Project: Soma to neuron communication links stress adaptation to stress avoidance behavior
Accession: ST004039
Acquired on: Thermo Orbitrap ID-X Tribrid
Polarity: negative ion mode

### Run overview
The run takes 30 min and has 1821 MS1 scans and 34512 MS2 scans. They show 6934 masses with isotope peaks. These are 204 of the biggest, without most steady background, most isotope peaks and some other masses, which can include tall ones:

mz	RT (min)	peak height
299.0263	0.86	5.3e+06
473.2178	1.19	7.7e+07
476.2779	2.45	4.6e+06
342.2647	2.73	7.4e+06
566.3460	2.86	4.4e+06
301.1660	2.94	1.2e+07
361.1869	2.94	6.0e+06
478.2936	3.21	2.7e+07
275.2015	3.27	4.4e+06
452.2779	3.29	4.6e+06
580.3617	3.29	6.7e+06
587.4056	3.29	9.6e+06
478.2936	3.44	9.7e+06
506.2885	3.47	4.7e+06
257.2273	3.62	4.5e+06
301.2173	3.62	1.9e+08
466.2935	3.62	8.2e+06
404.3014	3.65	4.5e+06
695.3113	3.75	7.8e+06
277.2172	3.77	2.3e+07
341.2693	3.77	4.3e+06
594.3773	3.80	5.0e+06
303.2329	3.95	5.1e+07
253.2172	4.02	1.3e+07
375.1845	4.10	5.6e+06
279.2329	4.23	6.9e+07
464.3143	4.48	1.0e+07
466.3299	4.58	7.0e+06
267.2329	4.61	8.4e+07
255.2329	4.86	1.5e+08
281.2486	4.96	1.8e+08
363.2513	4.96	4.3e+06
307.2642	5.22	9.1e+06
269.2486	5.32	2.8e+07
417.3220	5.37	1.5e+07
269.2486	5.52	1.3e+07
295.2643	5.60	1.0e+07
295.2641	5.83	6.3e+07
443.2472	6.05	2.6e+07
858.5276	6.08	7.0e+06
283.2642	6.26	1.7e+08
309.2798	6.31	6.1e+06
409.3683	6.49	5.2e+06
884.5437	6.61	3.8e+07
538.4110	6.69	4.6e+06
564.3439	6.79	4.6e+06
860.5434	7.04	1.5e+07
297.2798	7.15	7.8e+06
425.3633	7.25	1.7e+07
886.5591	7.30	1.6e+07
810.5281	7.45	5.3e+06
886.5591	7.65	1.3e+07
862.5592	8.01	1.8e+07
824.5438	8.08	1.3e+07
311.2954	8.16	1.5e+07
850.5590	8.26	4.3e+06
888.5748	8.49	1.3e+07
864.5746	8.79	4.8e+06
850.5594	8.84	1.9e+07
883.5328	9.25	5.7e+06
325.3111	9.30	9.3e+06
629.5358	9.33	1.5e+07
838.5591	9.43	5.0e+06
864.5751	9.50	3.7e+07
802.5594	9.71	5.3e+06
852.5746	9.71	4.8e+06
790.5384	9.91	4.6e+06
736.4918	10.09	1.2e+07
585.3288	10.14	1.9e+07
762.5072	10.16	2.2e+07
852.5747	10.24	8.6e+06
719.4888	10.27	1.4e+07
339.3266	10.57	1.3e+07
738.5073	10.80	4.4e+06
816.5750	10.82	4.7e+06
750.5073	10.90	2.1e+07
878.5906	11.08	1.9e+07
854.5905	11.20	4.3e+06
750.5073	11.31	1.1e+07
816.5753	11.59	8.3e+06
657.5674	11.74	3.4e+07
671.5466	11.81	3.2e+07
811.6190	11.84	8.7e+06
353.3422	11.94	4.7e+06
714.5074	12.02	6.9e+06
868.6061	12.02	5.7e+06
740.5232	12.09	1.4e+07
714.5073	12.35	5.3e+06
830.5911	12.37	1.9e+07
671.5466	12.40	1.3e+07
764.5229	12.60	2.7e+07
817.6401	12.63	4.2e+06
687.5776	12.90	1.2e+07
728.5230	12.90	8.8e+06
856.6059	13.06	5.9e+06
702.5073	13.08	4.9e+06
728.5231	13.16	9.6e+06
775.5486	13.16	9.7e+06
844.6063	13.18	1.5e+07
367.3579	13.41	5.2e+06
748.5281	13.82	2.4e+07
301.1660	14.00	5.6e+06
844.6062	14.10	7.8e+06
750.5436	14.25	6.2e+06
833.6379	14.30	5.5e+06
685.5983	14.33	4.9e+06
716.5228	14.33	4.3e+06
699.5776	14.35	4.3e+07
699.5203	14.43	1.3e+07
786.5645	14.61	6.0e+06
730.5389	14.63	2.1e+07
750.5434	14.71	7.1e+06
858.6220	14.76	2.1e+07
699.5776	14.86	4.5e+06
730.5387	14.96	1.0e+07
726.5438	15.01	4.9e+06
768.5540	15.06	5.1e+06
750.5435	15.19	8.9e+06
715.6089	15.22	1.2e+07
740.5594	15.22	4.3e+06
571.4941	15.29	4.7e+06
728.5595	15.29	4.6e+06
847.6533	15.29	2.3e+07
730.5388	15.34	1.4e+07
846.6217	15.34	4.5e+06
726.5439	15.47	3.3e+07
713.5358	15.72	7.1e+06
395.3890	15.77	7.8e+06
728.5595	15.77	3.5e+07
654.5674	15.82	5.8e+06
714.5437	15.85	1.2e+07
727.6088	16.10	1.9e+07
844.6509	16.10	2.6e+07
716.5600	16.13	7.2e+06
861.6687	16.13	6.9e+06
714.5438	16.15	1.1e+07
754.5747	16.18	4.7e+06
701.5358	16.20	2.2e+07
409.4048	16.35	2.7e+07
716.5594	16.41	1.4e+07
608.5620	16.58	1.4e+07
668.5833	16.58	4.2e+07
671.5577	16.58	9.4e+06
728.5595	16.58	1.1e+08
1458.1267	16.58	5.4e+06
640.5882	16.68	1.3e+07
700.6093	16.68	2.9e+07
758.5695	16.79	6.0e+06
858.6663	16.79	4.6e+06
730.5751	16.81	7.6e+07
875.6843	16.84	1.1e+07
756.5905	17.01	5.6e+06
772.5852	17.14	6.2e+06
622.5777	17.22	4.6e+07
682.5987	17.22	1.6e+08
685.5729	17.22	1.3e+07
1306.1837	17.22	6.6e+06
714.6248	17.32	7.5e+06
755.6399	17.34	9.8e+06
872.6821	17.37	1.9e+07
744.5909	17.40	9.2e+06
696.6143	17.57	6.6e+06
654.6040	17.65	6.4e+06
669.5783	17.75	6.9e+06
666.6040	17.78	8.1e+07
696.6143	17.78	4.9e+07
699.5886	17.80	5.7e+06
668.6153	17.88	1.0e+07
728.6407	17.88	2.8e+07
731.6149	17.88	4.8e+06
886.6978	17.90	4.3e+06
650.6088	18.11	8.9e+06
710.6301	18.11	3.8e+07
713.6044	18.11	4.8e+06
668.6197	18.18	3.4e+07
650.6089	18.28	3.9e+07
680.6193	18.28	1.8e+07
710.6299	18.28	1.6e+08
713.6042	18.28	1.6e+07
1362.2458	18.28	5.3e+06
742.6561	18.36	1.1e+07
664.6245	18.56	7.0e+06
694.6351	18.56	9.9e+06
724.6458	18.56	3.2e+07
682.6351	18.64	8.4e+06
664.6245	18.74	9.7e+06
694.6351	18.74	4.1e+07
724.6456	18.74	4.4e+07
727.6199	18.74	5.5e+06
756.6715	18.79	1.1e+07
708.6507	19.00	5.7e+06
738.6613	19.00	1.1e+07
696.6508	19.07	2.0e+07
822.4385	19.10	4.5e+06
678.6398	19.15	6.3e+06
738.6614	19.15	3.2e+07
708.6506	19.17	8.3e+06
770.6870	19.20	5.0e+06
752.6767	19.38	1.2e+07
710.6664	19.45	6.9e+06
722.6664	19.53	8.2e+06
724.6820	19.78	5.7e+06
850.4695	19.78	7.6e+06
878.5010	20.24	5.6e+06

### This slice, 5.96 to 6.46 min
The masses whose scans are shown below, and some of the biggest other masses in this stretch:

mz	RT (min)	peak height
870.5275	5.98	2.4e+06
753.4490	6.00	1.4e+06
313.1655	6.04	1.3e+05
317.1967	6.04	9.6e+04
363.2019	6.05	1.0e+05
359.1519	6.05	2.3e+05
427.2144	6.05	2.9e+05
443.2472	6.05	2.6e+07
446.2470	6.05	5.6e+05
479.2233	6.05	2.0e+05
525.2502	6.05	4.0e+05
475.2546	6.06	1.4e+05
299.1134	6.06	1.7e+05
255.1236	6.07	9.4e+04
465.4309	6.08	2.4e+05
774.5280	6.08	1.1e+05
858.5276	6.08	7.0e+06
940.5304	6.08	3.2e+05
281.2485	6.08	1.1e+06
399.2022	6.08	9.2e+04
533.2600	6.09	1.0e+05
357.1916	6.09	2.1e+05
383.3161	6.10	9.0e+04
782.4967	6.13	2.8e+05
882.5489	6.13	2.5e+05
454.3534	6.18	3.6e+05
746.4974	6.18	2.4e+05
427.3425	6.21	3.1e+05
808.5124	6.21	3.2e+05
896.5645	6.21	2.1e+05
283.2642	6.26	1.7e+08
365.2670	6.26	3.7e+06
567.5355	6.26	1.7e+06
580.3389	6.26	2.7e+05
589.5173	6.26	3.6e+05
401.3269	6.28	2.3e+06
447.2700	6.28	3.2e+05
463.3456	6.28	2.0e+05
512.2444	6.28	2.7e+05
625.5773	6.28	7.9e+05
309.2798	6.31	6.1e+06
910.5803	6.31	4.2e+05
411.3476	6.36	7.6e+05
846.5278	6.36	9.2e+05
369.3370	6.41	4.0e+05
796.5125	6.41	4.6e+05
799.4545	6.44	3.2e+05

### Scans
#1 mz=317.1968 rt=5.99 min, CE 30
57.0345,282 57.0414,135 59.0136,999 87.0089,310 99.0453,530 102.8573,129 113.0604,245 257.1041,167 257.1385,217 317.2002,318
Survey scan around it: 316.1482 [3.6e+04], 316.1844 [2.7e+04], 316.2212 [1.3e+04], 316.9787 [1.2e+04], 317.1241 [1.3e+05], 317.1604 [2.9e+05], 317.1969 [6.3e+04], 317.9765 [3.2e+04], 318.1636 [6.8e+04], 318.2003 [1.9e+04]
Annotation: The ion is C16H29O6-. Confidence 0.98.
Annotated peaks: 57.0345 = C3H5O- | 59.0136 = C2H3O2- | 87.0089 = C3H3O3- | 99.0453 = C5H7O2- | 113.0604 = C6H9O2- | 257.1385 = C13H21O5- loss of C3H8O | 317.2002 = C16H29O6- precursor

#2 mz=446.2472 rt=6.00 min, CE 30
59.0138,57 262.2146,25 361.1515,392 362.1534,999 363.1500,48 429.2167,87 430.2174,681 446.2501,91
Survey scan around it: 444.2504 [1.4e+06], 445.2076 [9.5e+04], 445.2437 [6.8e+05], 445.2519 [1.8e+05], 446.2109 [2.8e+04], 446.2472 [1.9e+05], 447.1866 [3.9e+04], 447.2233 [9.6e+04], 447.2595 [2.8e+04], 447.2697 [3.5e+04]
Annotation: Tentative composition C22H37O9-. The selected precursor is its M+1 isotope peak.

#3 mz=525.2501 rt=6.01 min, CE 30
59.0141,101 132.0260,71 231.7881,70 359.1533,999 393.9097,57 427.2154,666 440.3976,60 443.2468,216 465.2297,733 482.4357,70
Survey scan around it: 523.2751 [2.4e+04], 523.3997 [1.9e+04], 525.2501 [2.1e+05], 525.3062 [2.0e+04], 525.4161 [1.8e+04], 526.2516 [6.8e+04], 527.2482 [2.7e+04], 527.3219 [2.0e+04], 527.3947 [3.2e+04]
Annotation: Neutral losses: C2H4O2 to 465.2297. Ranked ion formulas (unconfirmed): C31H33N4O4- 0.37.

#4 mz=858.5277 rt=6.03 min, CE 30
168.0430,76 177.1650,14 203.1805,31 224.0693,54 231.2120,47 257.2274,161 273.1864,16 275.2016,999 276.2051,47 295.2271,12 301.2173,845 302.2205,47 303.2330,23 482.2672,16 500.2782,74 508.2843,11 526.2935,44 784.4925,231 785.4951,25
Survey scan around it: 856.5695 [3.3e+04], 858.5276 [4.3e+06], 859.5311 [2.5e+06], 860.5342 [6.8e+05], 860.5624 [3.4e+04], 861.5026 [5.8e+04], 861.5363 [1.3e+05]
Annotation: Level 3: PC 18:4_20:5 | C46H74NO8P | [M+CH3COO]-. Chain lengths come from the fragments; sn-positions and double-bond positions are open.
Annotated peaks: 168.0430 = C4H11NO4P- | 224.0693 = C7H15NO5P- | 231.2120 = C17H27- | 257.2274 = C19H29- | 275.2016 = C18H27O2- | 301.2173 = C20H29O2- | 500.2782 = C25H43NO7P- | 526.2935 = C27H45NO7P- | 784.4925 = C45H71NO8P- loss of C3H6O2

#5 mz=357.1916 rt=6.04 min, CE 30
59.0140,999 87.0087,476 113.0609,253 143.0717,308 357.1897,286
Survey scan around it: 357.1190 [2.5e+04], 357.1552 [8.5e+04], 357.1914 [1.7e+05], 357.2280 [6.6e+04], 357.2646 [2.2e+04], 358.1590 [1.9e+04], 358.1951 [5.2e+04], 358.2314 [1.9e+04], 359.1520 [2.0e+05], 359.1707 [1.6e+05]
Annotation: The ion is C18H29O7-. Confidence 0.99.
Annotated peaks: 59.0140 = C2H3O2- | 87.0087 = C3H3O3- | 113.0609 = C6H9O2- | 143.0717 = C7H11O3- | 357.1897 = C18H29O7- precursor

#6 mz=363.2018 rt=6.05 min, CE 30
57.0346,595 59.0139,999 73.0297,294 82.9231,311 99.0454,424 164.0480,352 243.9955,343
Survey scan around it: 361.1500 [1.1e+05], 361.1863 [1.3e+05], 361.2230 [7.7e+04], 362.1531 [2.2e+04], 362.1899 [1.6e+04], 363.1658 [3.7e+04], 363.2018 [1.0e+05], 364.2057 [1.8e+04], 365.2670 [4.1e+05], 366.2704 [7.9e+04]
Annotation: The ion is C17H31O8-. Confidence 0.98.
Annotated peaks: 57.0346 = C3H5O- | 59.0139 = C2H3O2- | 73.0297 = C3H5O2- | 99.0454 = C5H7O2- | 164.0480 = C9H8O3-•

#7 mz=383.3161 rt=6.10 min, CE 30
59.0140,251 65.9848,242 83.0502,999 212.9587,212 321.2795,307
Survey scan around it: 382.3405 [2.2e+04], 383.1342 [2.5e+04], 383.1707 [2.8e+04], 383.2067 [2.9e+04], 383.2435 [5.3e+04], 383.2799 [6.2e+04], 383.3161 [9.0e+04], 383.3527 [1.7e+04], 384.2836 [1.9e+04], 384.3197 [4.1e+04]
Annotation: The ion is C23H43O4-. Confidence 0.98.
Annotated peaks: 59.0140 = C2H3O2- | 83.0502 = C5H7O- | 321.2795 = C21H37O2- loss of C2H6O2

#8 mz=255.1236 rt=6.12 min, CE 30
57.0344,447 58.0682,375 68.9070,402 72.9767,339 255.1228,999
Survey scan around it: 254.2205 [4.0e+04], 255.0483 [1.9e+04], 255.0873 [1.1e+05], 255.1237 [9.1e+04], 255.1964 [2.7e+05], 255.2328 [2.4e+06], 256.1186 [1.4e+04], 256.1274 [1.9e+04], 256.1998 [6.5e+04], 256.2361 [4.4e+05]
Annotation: Tentative composition C13H19O5-. This scan alone may not settle the call. The spectrum may be mixed.

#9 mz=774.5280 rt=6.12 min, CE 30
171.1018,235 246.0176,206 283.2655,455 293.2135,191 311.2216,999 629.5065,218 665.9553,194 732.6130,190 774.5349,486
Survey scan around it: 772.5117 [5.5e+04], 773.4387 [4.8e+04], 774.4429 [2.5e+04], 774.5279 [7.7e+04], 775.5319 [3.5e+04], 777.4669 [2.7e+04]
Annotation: The ion is C41H77NO10P-.

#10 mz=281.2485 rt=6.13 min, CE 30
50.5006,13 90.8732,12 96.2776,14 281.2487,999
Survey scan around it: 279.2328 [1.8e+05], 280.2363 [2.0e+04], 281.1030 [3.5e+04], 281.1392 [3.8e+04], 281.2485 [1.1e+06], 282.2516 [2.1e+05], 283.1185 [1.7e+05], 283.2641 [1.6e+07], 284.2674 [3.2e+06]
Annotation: The ion is C18H33O2-. Possibly formed in the source.

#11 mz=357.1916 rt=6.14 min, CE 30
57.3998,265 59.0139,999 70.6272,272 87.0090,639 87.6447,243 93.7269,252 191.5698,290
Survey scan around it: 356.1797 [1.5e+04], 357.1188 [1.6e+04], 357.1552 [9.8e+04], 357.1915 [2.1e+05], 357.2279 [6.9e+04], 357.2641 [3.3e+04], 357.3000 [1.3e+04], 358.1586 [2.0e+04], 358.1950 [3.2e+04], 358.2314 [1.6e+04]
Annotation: The ion is C18H29O7-. Confidence 0.97. The spectrum may be mixed.
Annotated peaks: 59.0139 = C2H3O2- | 87.0090 = C3H3O3-

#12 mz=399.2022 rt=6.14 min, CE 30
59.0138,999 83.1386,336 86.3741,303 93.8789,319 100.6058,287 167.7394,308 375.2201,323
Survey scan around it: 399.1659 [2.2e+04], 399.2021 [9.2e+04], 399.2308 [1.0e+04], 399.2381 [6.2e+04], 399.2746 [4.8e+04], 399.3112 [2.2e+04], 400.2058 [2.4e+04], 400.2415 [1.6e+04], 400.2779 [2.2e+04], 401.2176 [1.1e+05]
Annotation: Tentative composition C20H31O8-. Some main peaks are unassigned, so the spectrum may be mixed. The spectrum may be mixed.

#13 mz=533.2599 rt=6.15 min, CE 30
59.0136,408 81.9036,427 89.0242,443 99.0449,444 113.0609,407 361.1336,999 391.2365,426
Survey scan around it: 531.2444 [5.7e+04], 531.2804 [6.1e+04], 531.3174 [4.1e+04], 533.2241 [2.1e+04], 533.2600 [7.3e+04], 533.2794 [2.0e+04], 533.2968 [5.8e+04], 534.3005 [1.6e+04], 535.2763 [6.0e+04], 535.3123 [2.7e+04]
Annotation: Tentative composition C25H41O12-. Another ion of the same compound would help confirm this. The spectrum may be mixed.

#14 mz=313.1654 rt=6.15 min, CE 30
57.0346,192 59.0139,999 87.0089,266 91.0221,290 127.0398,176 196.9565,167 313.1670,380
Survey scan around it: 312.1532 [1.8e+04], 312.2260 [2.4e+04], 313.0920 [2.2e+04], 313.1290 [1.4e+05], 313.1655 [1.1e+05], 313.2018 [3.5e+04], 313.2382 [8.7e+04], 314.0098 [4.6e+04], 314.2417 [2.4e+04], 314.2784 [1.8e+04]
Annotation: Tentative composition C16H25O6-. This scan alone may not settle the call. Confidence 0.84. The spectrum may be mixed.
Annotated peaks: 57.0346 = C3H5O- | 59.0139 = C2H3O2- | 87.0089 = C3H3O3- | 127.0398 = C6H7O3- | 313.1670 = C16H25O6- precursor

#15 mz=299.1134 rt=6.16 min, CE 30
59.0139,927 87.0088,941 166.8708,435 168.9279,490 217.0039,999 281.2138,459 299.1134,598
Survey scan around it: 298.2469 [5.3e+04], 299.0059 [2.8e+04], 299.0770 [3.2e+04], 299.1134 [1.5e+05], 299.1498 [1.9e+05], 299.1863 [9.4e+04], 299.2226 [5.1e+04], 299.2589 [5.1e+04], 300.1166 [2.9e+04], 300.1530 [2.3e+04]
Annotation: Tentative composition C14H19O7-. This scan alone may not settle the call. The spectrum may be mixed.

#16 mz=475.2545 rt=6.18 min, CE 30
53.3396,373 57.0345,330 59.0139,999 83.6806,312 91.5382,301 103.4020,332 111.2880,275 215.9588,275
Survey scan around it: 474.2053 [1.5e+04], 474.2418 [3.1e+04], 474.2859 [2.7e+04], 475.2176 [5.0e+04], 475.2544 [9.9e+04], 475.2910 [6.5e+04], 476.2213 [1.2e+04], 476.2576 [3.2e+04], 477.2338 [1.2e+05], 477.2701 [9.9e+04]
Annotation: Tentative composition C23H39O10-. This scan alone may not settle the call. Some main peaks are unassigned, so the spectrum may be mixed. The spectrum may be mixed.

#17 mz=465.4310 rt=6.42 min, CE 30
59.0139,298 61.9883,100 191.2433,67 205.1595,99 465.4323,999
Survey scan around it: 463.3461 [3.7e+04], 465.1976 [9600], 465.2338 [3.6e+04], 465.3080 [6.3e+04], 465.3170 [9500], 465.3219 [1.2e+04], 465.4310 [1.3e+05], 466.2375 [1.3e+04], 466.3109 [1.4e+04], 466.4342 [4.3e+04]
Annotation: Tentative composition C30H57O3-. This scan alone may not settle the call. Confidence 0.86.
Annotated peaks: 59.0139 = C2H3O2- | 205.1595 = C14H21O- | 465.4323 = C30H57O3- precursor

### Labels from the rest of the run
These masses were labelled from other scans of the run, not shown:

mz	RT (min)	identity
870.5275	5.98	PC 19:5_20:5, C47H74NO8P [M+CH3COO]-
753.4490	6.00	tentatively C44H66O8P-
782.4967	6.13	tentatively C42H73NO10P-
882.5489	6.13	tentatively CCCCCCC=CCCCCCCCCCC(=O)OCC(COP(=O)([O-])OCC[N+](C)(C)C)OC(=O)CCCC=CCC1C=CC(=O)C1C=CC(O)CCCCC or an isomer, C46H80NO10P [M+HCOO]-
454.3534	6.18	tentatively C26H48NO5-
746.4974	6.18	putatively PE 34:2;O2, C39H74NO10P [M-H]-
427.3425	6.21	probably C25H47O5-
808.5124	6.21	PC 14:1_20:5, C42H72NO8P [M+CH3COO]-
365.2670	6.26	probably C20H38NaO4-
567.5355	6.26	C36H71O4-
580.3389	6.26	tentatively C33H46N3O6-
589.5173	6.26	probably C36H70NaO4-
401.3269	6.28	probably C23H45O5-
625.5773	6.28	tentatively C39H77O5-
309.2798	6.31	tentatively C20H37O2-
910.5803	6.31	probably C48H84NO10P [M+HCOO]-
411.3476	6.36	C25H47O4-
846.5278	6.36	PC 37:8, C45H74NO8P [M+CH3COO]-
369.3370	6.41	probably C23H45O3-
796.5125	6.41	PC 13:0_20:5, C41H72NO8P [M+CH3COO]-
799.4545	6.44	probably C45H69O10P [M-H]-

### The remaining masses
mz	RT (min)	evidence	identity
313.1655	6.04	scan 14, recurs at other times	tentatively C16H25O6- (the spectrum may be mixed) (perhaps background, or a peak's tail)
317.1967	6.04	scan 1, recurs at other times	C16H29O6- (perhaps background, or a peak's tail)
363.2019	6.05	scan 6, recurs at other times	C17H31O8- (perhaps background, or a peak's tail)
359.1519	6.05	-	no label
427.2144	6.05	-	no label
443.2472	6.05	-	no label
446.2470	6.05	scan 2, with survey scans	probably an isotope peak of 443.2472
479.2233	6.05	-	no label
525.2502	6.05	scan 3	no label
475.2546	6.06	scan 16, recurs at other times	tentatively C23H39O10- (the spectrum may be mixed) (perhaps background, or a peak's tail)
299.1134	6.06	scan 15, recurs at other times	tentatively C14H19O7- (the spectrum may be mixed) (perhaps background, or a peak's tail)
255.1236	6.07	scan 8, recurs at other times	tentatively C13H19O5- (the spectrum may be mixed) (perhaps background, or a peak's tail)
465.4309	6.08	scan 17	tentatively C30H57O3-
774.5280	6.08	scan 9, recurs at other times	probably C41H77NO10P- (perhaps background, or a peak's tail)
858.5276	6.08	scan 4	PC 18:4_20:5, C46H74NO8P [M+CH3COO]-
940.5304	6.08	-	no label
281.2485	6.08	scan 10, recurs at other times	probably C18H33O2- (perhaps background, or a peak's tail)
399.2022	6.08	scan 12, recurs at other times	tentatively C20H31O8- (the spectrum may be mixed) (perhaps background, or a peak's tail)
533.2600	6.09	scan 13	tentatively C25H41O12- (the spectrum may be mixed)
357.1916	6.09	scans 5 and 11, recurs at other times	C18H29O7- (perhaps background, or a peak's tail)
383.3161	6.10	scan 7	C23H43O4-
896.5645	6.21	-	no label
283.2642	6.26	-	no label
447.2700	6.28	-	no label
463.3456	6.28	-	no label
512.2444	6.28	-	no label